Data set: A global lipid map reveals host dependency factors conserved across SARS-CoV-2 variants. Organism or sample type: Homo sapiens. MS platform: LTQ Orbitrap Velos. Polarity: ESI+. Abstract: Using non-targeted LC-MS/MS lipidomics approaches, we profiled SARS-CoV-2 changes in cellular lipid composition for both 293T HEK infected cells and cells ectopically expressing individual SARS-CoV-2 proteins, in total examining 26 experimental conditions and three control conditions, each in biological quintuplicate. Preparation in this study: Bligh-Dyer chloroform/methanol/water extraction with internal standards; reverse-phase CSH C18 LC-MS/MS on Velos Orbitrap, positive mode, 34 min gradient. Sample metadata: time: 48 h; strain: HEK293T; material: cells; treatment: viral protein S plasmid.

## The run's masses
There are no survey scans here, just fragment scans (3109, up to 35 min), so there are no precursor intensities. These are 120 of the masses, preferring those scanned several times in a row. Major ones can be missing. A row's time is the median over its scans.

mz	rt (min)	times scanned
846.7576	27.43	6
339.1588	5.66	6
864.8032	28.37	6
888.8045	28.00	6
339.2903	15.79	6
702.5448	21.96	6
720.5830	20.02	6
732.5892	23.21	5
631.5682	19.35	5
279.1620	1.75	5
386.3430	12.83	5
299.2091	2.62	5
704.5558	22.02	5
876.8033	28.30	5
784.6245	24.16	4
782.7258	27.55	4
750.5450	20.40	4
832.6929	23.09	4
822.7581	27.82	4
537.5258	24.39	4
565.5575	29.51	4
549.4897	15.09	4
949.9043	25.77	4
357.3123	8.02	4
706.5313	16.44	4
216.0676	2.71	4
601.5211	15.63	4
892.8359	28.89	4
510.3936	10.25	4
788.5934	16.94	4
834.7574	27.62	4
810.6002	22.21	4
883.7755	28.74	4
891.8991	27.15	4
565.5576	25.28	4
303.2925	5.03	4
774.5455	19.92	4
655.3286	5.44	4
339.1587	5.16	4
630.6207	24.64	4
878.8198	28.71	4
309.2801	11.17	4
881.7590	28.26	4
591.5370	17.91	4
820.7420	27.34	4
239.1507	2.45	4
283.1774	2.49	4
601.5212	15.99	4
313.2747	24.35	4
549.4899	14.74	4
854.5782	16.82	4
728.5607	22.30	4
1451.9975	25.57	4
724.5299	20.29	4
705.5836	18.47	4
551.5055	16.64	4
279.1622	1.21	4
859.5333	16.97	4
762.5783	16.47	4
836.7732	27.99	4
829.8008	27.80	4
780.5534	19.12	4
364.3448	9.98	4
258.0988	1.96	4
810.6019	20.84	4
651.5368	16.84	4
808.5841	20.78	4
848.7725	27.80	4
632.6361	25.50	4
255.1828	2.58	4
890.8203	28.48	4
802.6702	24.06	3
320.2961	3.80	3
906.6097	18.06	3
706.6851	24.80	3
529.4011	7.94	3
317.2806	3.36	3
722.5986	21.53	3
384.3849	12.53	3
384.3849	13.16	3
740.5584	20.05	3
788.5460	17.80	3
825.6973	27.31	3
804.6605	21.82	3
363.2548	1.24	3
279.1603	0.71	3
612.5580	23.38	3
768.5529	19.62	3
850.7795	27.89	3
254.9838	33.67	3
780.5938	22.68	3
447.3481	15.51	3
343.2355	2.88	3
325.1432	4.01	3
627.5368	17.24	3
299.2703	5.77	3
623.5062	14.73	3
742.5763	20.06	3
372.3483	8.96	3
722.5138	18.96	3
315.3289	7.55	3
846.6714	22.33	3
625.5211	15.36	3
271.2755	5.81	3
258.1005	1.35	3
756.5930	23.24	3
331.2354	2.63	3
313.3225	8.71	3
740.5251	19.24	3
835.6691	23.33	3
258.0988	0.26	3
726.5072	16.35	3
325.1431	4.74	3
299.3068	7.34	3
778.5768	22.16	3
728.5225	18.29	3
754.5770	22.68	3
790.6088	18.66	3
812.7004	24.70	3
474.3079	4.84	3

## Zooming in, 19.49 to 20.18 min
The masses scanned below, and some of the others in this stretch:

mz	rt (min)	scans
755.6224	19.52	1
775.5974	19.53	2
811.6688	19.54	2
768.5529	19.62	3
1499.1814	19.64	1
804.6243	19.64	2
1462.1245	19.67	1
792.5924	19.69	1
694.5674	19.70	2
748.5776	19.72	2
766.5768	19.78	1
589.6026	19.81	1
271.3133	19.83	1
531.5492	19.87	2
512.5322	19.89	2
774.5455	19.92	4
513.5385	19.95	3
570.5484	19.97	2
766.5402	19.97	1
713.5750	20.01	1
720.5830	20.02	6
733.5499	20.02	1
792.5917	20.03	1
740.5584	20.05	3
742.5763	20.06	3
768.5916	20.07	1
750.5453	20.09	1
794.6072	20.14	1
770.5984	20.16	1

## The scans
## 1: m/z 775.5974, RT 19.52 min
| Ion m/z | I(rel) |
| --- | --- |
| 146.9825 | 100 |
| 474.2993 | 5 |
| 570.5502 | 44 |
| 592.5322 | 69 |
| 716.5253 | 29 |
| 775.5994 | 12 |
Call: Mass differences fit C3H9N to 716.5253. Ion formula probably C42H84N2O8P+. A better scan would help confirm this.

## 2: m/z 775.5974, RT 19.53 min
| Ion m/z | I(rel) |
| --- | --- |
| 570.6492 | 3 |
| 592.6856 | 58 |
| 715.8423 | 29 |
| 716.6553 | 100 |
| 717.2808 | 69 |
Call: Ion formula probably C42H84N2O8P+. Much of the strong signal is not assigned to this ion.

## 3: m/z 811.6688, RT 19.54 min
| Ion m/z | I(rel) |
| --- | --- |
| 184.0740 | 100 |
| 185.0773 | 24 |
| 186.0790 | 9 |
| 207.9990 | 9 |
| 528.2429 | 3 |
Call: SM 42:3;O2, C47H91N2O6P, [M+H]+; sphingomyelin by its class-specific fragments.

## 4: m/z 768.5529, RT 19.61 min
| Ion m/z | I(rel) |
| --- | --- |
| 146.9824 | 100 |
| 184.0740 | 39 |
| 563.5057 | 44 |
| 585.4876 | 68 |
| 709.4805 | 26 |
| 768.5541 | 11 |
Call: Mass differences fit C3H9N to 709.4805. C41H80NNaO8P+; most likely C41H80NO8P as [M+Na]+. No structure assigned. Likely class: Glycerophospholipids.

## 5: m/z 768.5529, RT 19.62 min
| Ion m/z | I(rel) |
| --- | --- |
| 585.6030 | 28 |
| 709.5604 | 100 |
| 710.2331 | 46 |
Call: Ion formula probably C41H80NNaO8P+. A better scan would help confirm this.

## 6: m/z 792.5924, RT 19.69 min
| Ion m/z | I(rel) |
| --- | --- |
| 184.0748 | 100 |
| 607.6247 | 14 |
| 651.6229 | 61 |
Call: Lipid: PC O-38:6 (C46H82NO7P, [M+H]+).

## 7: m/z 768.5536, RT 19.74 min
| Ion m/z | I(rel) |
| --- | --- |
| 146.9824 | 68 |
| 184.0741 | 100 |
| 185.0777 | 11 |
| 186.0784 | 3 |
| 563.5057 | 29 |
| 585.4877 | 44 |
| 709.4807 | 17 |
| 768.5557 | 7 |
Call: Mass differences fit C3H9N to 709.4807. Ion formula probably C41H80NNaO8P+. Likely class: Glycerophospholipids.

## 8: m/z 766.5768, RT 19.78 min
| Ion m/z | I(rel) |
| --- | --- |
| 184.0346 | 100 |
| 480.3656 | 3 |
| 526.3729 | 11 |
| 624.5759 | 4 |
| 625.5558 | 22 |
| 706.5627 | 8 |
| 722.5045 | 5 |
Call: Ion formula probably C44H81NO7P+. A better scan would help confirm this. Much of the strong signal is not assigned to this ion.

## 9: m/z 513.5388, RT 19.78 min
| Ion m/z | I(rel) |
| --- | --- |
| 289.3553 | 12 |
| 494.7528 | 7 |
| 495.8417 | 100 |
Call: Reads as inorganic or metal-containing ion.

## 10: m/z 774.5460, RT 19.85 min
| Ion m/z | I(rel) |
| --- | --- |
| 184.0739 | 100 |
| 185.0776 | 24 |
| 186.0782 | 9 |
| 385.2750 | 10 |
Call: The ion is C45H77NO7P+. Likely class: Glycerophospholipids.

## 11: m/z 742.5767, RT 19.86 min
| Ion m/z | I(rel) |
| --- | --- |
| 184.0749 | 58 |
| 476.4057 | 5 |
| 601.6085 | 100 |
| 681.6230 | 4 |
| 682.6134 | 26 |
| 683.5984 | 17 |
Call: [M+H]+ of PC O-34:3, C42H80NO7P (rule-based lipid annotation).

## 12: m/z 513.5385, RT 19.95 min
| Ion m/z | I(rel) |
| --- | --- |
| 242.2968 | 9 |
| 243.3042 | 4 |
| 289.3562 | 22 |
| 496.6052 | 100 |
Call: Reads as inorganic or metal-containing ion. A better scan would help confirm this.

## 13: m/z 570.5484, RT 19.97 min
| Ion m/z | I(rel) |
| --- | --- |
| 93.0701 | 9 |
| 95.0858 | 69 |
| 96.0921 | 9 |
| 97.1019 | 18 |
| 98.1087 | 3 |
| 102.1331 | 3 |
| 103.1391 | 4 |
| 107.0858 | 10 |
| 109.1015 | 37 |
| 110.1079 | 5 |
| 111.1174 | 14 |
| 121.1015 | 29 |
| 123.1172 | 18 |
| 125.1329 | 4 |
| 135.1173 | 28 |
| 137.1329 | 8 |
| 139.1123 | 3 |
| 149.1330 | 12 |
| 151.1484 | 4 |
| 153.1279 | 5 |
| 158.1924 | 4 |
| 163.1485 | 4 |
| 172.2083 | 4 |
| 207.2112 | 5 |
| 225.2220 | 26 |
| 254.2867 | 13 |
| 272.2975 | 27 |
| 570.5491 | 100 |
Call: Fragments with one fitting formula: 135.1173 C10H15+, 121.1015 C9H13+, 109.1015 C8H13+, 97.1019 C7H13+, 95.0858 C7H11+. Formula candidates: C35H72NO4+, score 0.57. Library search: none.

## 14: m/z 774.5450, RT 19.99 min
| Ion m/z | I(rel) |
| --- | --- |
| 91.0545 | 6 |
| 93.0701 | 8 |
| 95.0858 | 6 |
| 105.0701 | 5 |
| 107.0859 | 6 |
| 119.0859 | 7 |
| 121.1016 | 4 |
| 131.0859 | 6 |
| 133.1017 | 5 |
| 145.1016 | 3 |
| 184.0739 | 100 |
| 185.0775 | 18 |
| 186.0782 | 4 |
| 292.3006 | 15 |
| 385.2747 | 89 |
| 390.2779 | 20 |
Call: The ion is C45H77NO7P+. Likely class: Glycerophospholipids.

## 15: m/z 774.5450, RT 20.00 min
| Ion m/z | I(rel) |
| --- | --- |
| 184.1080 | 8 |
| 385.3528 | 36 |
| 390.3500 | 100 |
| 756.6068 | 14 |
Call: The ion is C45H77NO7P+. Likely class: Glycerophospholipids. A better scan would help confirm this.

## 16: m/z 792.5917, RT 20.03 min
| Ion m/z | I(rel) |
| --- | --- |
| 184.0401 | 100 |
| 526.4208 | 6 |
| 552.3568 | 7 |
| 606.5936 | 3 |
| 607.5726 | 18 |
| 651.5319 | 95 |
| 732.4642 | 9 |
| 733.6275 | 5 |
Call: Ion formula probably C46H83NO7P+. Likely class: Glycerophospholipids.

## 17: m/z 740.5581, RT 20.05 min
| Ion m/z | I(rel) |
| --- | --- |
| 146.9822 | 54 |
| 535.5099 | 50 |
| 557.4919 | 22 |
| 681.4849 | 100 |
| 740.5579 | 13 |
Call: Mass differences fit C3H9N to 681.4849. Tentatively the lipid PC O-32:1 (C40H80NO7P, [M+Na]+).

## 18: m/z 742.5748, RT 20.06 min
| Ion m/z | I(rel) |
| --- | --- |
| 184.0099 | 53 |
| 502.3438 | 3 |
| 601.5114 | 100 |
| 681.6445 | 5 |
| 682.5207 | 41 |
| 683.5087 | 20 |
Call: Ion formula probably C42H81NO7P+.

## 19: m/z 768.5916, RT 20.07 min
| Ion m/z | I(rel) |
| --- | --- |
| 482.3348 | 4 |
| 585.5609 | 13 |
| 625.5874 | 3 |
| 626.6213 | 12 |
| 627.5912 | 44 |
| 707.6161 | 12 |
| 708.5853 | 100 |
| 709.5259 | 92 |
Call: Ion formula probably C44H83NO7P+. A better scan would help confirm this.

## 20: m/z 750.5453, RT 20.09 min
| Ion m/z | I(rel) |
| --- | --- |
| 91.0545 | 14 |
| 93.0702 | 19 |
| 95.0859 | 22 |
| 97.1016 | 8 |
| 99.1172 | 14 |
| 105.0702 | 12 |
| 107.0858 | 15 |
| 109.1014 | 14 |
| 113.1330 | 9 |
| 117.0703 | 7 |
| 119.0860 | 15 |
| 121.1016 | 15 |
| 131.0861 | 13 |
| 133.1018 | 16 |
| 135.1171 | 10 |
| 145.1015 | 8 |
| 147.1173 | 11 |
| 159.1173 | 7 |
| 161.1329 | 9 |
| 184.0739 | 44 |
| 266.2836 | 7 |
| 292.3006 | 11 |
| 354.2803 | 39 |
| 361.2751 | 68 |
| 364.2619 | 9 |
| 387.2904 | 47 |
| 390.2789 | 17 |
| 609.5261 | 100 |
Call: The ion is C43H77NO7P+. Likely class: Glycerophospholipids.

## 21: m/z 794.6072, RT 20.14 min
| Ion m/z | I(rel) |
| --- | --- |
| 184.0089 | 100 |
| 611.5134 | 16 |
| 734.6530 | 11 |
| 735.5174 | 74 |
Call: Ion formula probably C46H85NO7P+. A better scan would help confirm this.

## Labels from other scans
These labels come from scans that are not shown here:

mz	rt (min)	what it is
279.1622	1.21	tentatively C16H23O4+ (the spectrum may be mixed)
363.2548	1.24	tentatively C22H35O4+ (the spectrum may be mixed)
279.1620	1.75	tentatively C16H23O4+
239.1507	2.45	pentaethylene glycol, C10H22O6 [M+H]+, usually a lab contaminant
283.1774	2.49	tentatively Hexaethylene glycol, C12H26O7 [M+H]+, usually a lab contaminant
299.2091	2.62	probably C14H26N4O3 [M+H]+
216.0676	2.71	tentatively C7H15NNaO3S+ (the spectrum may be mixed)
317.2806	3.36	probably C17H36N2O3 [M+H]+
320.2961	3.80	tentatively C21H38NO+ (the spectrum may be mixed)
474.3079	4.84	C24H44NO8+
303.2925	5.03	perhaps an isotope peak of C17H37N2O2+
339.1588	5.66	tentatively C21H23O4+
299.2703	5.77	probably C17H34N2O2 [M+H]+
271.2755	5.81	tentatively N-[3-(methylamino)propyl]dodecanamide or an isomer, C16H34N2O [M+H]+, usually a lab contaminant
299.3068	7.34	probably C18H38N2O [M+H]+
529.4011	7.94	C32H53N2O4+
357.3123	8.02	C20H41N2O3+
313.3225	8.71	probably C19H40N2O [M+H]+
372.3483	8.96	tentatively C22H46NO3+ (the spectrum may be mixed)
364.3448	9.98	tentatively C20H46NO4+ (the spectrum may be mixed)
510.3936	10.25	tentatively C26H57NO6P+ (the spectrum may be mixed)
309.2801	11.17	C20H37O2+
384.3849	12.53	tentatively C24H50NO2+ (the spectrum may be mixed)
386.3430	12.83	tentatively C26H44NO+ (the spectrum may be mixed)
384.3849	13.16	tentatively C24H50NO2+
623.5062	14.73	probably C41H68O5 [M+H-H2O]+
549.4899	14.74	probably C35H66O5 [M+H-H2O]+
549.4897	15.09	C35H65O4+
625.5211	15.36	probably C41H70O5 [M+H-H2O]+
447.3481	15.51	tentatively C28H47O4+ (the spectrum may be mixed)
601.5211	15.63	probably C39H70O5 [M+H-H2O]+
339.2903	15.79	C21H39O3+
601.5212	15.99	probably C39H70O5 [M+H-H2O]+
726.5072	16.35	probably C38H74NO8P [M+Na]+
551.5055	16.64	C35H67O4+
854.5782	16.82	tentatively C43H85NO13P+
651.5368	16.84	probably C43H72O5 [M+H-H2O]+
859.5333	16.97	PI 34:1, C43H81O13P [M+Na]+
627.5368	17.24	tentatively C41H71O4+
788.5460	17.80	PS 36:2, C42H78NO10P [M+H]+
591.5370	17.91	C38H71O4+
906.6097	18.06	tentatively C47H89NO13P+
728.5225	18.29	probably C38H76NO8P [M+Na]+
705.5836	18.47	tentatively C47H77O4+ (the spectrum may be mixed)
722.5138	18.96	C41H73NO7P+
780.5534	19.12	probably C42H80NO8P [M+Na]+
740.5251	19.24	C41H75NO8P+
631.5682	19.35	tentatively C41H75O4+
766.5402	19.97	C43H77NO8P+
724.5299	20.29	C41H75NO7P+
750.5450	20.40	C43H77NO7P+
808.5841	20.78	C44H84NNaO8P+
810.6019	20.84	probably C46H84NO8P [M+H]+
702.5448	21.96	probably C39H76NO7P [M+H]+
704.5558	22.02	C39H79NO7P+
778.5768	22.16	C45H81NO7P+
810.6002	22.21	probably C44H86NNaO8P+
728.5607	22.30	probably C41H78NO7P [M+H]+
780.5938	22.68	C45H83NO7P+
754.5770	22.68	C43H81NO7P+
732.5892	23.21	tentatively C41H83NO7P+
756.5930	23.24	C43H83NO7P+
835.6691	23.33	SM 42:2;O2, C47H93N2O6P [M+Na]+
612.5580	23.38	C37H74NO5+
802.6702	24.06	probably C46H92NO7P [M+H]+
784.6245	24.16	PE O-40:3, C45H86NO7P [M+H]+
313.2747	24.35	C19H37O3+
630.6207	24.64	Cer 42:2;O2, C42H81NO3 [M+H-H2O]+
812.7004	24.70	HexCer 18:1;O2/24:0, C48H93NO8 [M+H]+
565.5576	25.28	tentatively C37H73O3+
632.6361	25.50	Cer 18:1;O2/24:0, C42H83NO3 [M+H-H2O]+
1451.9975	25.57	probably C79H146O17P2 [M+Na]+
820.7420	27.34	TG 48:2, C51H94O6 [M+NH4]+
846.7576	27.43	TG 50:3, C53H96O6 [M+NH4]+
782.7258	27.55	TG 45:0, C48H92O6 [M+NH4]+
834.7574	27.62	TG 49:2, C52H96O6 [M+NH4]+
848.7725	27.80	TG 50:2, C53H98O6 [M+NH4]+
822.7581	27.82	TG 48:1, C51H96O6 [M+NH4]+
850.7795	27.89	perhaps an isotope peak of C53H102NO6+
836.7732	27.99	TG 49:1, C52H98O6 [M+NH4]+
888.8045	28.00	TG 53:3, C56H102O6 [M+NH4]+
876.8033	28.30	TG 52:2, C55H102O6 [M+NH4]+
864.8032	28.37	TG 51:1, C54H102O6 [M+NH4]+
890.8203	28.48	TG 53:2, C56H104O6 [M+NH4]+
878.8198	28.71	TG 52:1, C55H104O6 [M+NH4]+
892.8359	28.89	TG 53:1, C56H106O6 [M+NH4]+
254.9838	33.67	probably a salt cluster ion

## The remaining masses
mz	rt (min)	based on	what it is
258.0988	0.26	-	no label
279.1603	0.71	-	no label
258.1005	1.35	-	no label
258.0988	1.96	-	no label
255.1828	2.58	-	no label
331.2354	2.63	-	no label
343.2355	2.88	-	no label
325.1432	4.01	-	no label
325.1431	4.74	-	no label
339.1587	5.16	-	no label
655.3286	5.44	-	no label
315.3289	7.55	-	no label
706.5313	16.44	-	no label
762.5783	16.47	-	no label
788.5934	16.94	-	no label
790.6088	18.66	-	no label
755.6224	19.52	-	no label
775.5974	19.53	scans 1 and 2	tentatively C42H84N2O8P+
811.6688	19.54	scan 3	SM 42:3;O2, C47H91N2O6P [M+H]+
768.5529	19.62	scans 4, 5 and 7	probably C41H80NO8P [M+Na]+
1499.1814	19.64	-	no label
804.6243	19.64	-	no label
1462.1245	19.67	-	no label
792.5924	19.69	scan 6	PC O-38:6, C46H82NO7P [M+H]+
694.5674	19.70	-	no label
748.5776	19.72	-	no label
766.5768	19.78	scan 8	tentatively C44H81NO7P+ (the spectrum may be mixed)
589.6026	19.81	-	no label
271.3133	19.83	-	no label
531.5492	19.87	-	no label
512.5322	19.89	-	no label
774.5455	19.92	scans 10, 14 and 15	C45H77NO7P+
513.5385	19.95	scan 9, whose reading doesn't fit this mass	no label
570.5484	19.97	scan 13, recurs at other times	no label (perhaps background, or a peak's tail)
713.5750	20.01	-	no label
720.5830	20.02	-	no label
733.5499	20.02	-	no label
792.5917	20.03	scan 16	tentatively C46H83NO7P+
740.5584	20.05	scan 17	tentatively PC O-32:1, C40H80NO7P [M+Na]+
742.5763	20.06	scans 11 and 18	PC O-34:3, C42H80NO7P [M+H]+
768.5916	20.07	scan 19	tentatively C44H83NO7P+
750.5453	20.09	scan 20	C43H77NO7P+
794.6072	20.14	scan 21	tentatively C46H85NO7P+
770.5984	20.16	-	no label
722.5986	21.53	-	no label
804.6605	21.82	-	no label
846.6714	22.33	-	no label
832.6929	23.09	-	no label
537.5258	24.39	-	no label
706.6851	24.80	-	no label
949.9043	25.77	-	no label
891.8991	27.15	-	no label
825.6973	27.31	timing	probably [M+Na]+ of the molecule that gives 820.7420 (TG 48:2)
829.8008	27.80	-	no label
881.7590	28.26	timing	probably [M+Na]+ of the molecule that gives 876.8033 (TG 52:2)
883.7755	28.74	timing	probably [M+Na]+ of the molecule that gives 878.8198 (TG 52:1)
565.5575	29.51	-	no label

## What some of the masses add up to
- At 27.34 min, 2 masses probably come from one molecule, TG 48:2 (C51H94O6): 820.7420 [M+NH4]+ and 825.6973 [M+Na]+.
- At 28.30 min, 2 masses probably come from one molecule, TG 52:2 (C55H102O6): 876.8033 [M+NH4]+ and 881.7590 [M+Na]+.
- At 28.71 min, 2 masses probably come from one molecule, TG 52:1 (C55H104O6): 878.8198 [M+NH4]+ and 883.7755 [M+Na]+.